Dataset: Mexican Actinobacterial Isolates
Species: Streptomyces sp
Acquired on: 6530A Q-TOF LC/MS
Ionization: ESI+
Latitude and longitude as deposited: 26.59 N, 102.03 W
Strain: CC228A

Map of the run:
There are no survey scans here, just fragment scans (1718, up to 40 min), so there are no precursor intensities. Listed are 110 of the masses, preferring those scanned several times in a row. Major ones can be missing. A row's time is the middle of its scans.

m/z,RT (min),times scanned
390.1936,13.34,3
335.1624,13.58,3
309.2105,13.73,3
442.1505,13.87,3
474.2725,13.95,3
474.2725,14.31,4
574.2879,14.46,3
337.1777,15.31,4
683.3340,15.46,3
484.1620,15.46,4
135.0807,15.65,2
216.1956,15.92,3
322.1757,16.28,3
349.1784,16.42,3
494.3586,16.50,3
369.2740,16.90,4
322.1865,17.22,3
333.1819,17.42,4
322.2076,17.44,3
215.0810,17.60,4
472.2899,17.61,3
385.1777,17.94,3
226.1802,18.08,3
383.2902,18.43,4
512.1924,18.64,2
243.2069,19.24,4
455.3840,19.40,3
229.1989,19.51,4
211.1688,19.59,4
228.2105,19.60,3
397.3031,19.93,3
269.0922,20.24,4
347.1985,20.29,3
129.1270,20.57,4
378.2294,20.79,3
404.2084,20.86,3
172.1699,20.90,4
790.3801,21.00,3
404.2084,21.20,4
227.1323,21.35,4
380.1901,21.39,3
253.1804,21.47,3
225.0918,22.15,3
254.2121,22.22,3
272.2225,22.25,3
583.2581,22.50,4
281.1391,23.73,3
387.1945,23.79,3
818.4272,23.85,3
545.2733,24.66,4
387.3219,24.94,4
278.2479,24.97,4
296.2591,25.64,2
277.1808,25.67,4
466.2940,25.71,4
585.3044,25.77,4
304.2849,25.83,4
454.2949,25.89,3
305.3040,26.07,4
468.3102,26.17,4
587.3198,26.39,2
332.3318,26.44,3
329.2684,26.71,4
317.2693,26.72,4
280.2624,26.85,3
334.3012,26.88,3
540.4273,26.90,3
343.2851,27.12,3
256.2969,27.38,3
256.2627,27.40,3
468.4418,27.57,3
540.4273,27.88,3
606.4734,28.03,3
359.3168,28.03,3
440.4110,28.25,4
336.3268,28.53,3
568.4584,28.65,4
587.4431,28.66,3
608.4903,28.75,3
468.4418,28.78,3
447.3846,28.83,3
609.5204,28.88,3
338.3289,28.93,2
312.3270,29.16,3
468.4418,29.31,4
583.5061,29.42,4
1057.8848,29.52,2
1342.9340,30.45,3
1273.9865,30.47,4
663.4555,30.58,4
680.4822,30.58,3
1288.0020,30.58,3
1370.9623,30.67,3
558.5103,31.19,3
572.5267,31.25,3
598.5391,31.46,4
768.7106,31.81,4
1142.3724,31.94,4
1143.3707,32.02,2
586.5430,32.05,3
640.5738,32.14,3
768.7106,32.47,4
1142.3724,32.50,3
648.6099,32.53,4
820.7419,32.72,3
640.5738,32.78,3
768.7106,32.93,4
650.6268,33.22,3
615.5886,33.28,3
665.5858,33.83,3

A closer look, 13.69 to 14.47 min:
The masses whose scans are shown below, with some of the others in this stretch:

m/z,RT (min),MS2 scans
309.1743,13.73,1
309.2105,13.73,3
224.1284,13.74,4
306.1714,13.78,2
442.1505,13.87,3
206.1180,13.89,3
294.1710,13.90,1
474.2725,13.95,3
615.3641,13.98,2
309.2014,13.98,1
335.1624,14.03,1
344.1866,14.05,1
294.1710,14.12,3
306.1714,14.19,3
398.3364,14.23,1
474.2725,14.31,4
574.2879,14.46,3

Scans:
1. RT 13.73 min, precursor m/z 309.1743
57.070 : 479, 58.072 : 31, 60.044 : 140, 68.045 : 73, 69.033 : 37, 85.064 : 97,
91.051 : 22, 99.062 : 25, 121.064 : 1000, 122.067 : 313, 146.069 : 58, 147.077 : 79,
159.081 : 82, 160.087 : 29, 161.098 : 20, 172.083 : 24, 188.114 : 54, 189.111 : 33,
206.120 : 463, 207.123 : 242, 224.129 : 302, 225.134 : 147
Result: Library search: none. Formula: undetermined. Small ions: 60.044 C2H6NO+, 57.070 C4H9+.

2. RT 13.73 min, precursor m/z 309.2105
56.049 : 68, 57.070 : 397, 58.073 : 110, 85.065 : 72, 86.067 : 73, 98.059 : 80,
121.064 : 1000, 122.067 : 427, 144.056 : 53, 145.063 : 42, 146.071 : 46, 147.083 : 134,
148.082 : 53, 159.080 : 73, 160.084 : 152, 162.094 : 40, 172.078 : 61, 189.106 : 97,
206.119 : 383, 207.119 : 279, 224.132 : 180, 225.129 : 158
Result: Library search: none. Formula: undetermined. Small ions: 57.070 C4H9+, 56.049 C3H6N+.

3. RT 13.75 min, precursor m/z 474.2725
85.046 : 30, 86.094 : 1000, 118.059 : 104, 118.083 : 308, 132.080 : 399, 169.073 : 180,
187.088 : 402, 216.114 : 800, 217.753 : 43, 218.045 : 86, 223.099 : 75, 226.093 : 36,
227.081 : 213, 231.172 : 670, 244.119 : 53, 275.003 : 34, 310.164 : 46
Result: Likely formula C24H35N5O5 ([M+H]+, ion C24H36N5O5+). Likely class: Polypeptides.
Candidates for C24H35N5O5 [M+H]+, with the chance of each:
CC(C)CC(NC(=O)C(Cc1c[nH]c2ccccc12)NC(=O)CN)C(=O)NC(C(=O)O)C(C)C (in silico): 0.10
CCC(C)C(NC(=O)C(Cc1c[nH]c2ccccc12)NC(=O)CN)C(=O)NC(C(=O)O)C(C)C (in silico): 0.03
other: 0.87
Peak formulas, by exact mass:
m/z 132.080 C9H10N+
m/z 169.073 C6H9N4O2+
m/z 187.088 C11H11N2O+
m/z 216.114 C12H14N3O+
m/z 227.081 C13H11N2O2+
m/z 231.172 C11H23N2O3+

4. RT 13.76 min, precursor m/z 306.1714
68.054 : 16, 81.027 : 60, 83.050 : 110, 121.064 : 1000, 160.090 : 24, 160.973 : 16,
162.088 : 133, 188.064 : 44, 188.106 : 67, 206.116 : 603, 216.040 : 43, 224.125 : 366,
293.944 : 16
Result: Tentative composition C17H24NO4+.
Peak formulas, by exact mass:
m/z 83.050 C5H7O+
m/z 121.064 C8H9O+
m/z 188.106 C12H14NO+
m/z 206.116 C12H16NO2+

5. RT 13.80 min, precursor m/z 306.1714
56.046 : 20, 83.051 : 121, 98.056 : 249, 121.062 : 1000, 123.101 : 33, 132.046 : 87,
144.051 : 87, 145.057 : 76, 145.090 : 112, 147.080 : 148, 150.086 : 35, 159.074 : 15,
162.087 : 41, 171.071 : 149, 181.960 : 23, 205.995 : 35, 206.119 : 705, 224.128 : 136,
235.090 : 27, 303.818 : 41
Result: Tentative composition C17H24NO4+.

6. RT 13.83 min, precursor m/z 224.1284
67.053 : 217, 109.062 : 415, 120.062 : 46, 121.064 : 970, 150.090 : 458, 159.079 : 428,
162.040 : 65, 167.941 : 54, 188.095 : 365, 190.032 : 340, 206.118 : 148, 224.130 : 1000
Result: Tentative composition C12H18NO3+.
Peak formulas, by exact mass:
m/z 67.053 C5H7+
m/z 121.064 C8H9O+
m/z 159.079 C11H11O+
m/z 206.118 C12H16NO2+ loss of H2O
m/z 224.130 C12H18NO3+ (precursor)

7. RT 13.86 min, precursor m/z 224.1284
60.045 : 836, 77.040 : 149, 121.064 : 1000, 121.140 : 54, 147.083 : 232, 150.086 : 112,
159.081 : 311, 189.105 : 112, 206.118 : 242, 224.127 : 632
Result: The ion is C12H18NO3+.
Peak formulas, by exact mass:
m/z 60.045 C2H6NO+
m/z 77.040 C6H5+
m/z 121.064 C8H9O+
m/z 159.081 C11H11O+
m/z 206.118 C12H16NO2+ loss of H2O
m/z 224.127 C12H18NO3+ (precursor)

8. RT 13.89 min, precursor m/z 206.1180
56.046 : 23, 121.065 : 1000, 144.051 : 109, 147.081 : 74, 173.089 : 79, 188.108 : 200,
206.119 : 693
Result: The ion is C12H16NO2+.
Peak formulas, by exact mass:
m/z 121.065 C8H9O+ loss of C4H7NO
m/z 147.081 C10H11O+ loss of C2H5NO
m/z 188.108 C12H14NO+ loss of H2O
m/z 206.119 C12H16NO2+ (precursor)

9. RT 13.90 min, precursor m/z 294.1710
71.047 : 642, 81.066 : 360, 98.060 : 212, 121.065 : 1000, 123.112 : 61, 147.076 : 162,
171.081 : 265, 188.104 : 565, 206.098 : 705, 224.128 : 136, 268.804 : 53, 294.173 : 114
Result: Tentative composition C16H24NO4+.
Peak formulas, by exact mass:
m/z 98.060 C5H8NO+
m/z 121.065 C8H9O+
m/z 206.098 C15H12N+
m/z 224.128 C12H18NO3+ loss of C4H6O
m/z 294.173 C16H24NO4+ (precursor)

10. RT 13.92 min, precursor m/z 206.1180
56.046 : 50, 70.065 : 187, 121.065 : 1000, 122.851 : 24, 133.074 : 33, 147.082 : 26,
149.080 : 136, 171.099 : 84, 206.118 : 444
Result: Likely formula C12H15NO2 ([M+H]+, ion C12H16NO2+).
Candidates for C12H15NO2 [M+H]+, with the chance of each:
1-[(4-methoxyphenyl)methyl]pyrrolidin-2-one, COc1ccc(CN2CCCC2=O)cc1: 0.42
other: 0.58
Peak formulas, by exact mass:
m/z 70.065 C4H8N+
m/z 121.065 C8H9O+ loss of C4H7NO
m/z 206.118 C12H16NO2+ (precursor)

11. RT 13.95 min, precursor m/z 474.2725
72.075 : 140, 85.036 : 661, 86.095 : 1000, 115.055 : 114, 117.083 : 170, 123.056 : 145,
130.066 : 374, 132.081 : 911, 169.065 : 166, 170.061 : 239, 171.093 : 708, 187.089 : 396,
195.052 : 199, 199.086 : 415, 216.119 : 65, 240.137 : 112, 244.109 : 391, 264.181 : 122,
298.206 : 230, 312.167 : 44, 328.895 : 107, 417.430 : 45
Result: Likely formula C24H35N5O5 ([M+H]+, ion C24H36N5O5+). Likely class: Polypeptides. This scan alone may not settle the call.
Candidates for C24H35N5O5 [M+H]+, with the chance of each:
CC(C)CC(NC(=O)C(Cc1c[nH]c2ccccc12)NC(=O)CN)C(=O)NC(C(=O)O)C(C)C (in silico): 0.09
CCC(C)C(NC(=O)C(Cc1c[nH]c2ccccc12)NC(=O)CN)C(=O)NC(C(=O)O)C(C)C (in silico): 0.03
other: 0.88
Peak formulas, by exact mass:
m/z 86.095 C5H12N+
m/z 115.055 C9H7+
m/z 123.056 C6H7N2O+
m/z 130.066 C9H8N+
m/z 132.081 C9H10N+
m/z 169.065 C12H9O+
m/z 170.061 C11H8NO+
m/z 171.093 C11H11N2+
m/z 195.052 C7H7N4O3+
m/z 199.086 C12H11N2O+
m/z 244.109 C13H14N3O2+
m/z 312.167 C13H22N5O4+

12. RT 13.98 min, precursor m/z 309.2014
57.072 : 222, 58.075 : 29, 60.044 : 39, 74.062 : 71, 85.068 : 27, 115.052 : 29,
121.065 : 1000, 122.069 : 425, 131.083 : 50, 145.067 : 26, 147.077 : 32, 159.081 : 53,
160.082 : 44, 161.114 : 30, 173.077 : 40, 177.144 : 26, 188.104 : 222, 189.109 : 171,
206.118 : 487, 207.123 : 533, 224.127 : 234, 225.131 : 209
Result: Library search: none. Formula: undetermined. Small ions: 74.062 C3H8NO+, 57.072 C4H9+.

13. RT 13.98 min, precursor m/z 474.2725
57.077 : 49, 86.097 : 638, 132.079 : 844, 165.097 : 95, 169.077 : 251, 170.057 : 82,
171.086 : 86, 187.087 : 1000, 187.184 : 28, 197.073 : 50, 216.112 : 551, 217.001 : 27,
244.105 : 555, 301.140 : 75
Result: Likely formula C24H35N5O5 ([M+H]+, ion C24H36N5O5+). Likely class: Polypeptides.
Candidates for C24H35N5O5 [M+H]+, with the chance of each:
CC(C)CC(NC(=O)C(Cc1c[nH]c2ccccc12)NC(=O)CN)C(=O)NC(C(=O)O)C(C)C (in silico): 0.10
CCC(C)C(NC(=O)C(Cc1c[nH]c2ccccc12)NC(=O)CN)C(=O)NC(C(=O)O)C(C)C (in silico): 0.03
other: 0.87
Peak formulas, by exact mass:
m/z 86.097 C5H12N+
m/z 132.079 C9H10N+
m/z 165.097 C4H13N4O3+
m/z 169.077 C11H9N2+
m/z 171.086 C6H11N4O2+
m/z 187.087 C11H11N2O+
m/z 197.073 C12H9N2O+
m/z 216.112 C12H14N3O+
m/z 244.105 C8H14N5O4+
m/z 301.140 C18H21O4+

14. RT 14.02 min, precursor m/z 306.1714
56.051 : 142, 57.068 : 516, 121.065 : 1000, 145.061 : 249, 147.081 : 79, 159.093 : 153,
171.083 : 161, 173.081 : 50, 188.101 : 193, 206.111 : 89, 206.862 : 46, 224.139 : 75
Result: Tentative composition C17H24NO4+. This scan alone may not settle the call.
Peak formulas, by exact mass:
m/z 56.051 C3H6N+
m/z 57.068 C4H9+
m/z 121.065 C8H9O+
m/z 147.081 C10H11O+
m/z 173.081 C8H13O4+

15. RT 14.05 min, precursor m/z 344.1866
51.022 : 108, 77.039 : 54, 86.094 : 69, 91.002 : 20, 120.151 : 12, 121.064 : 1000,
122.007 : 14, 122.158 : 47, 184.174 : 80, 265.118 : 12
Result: Tentative composition C20H26NO4+.
Peak formulas, by exact mass:
m/z 51.022 C4H3+
m/z 77.039 C6H5+
m/z 121.064 C8H9O+

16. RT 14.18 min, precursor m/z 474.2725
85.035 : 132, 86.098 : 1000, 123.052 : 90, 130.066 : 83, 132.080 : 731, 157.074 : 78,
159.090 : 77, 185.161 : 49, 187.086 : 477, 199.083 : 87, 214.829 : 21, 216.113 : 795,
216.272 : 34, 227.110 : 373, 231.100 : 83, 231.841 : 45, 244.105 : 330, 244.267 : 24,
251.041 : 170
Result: The ion is C24H36N5O5+. Likely class: Polypeptides.
Peak formulas, by exact mass:
m/z 86.098 C5H12N+
m/z 130.066 C9H8N+
m/z 132.080 C9H10N+
m/z 187.086 C11H11N2O+
m/z 199.083 C7H11N4O3+
m/z 216.113 C12H14N3O+
m/z 251.041 C9H7N4O5+

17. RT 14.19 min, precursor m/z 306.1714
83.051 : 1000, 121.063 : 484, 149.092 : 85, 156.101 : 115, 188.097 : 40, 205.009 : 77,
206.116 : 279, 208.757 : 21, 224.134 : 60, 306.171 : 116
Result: Tentative composition C17H24NO4+.
Peak formulas, by exact mass:
m/z 83.051 C5H7O+
m/z 156.101 C8H14NO2+
m/z 206.116 C12H16NO2+
m/z 306.171 C17H24NO4+ (precursor)

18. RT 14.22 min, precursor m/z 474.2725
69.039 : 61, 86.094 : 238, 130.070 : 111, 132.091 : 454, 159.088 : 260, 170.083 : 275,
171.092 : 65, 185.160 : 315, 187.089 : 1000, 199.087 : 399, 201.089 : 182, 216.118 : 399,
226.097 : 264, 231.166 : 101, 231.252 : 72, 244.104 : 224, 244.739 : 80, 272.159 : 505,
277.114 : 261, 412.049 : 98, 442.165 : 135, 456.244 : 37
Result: Likely formula C24H35N5O5 ([M+H]+, ion C24H36N5O5+). Likely class: Polypeptides. This scan alone may not settle the call.
Candidates for C24H35N5O5 [M+H]+, with the chance of each:
CC(C)CC(NC(=O)C(Cc1c[nH]c2ccccc12)NC(=O)CN)C(=O)NC(C(=O)O)C(C)C (in silico): 0.09
CCC(C)C(NC(=O)C(Cc1c[nH]c2ccccc12)NC(=O)CN)C(=O)NC(C(=O)O)C(C)C (in silico): 0.03
other: 0.88
Peak formulas, by exact mass:
m/z 159.088 C5H11N4O2+
m/z 170.083 C8H12NO3+
m/z 171.092 C11H11N2+
m/z 187.089 C11H11N2O+
m/z 199.087 C12H11N2O+
m/z 201.089 C8H13N2O4+
m/z 226.097 C13H12N3O+
m/z 244.104 C8H14N5O4+
m/z 272.159 C12H22N3O4+

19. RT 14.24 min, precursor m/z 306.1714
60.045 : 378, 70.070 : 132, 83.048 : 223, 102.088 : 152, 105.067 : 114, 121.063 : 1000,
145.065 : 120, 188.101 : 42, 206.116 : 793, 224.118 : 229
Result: Tentative composition C17H24NO4+.
Peak formulas, by exact mass:
m/z 60.045 C2H6NO+
m/z 83.048 C5H7O+
m/z 121.063 C8H9O+
m/z 145.065 C10H9O+
m/z 206.116 C12H16NO2+

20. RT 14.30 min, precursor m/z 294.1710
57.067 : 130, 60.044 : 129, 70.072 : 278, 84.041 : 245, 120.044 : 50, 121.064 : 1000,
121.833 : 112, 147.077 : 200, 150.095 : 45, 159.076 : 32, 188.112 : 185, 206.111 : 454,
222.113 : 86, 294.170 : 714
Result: Tentative composition C16H24NO4+.
Peak formulas, by exact mass:
m/z 60.044 C2H6NO+
m/z 120.044 C7H6NO+
m/z 121.064 C8H9O+
m/z 222.113 C12H16NO3+ loss of C4H8O
m/z 294.170 C16H24NO4+ (precursor)

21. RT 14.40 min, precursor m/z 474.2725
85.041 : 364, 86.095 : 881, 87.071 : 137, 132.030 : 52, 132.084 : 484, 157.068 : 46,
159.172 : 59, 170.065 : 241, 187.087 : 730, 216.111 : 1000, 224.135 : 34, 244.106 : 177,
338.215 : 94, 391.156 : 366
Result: Likely formula C24H35N5O5 ([M+H]+, ion C24H36N5O5+). Likely class: Polypeptides.
Candidates for C24H35N5O5 [M+H]+, with the chance of each:
CC(C)CC(NC(=O)C(Cc1c[nH]c2ccccc12)NC(=O)CN)C(=O)NC(C(=O)O)C(C)C (in silico): 0.10
CCC(C)C(NC(=O)C(Cc1c[nH]c2ccccc12)NC(=O)CN)C(=O)NC(C(=O)O)C(C)C (in silico): 0.03
other: 0.87
Peak formulas, by exact mass:
m/z 85.041 C3H5N2O+
m/z 86.095 C5H12N+
m/z 187.087 C11H11N2O+

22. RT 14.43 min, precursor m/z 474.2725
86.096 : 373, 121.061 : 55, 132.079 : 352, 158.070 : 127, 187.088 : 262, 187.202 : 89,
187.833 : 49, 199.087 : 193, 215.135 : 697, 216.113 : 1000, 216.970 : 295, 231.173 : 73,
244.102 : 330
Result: Tentative composition C24H36N5O5+.
Peak formulas, by exact mass:
m/z 86.096 C5H12N+
m/z 121.061 C3H9N2O3+
m/z 132.079 C9H10N+
m/z 158.070 C9H8N3+
m/z 187.088 C11H11N2O+
m/z 199.087 C12H11N2O+
m/z 216.113 C12H14N3O+
m/z 244.102 C8H14N5O4+

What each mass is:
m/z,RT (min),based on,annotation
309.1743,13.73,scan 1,unassigned
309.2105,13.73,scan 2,unassigned
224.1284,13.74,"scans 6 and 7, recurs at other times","tentatively C12H18NO3+ (perhaps background, or a peak's tail)"
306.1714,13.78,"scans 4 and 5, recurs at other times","tentatively C17H24NO4+ (perhaps background, or a peak's tail)"
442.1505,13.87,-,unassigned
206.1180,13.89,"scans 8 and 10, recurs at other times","probably C12H15NO2 [M+H]+ (perhaps background, or a peak's tail)"
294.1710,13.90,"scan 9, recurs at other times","tentatively C16H24NO4+ (perhaps background, or a peak's tail)"
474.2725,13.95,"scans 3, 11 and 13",probably C24H35N5O5 [M+H]+
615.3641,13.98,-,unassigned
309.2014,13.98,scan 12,unassigned
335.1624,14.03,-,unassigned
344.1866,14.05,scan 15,tentatively C20H26NO4+
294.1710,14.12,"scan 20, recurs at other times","tentatively C16H24NO4+ (perhaps background, or a peak's tail)"
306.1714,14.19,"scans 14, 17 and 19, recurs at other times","tentatively C17H24NO4+ (perhaps background, or a peak's tail)"
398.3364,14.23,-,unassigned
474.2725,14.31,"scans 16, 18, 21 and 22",probably C24H35N5O5 [M+H]+
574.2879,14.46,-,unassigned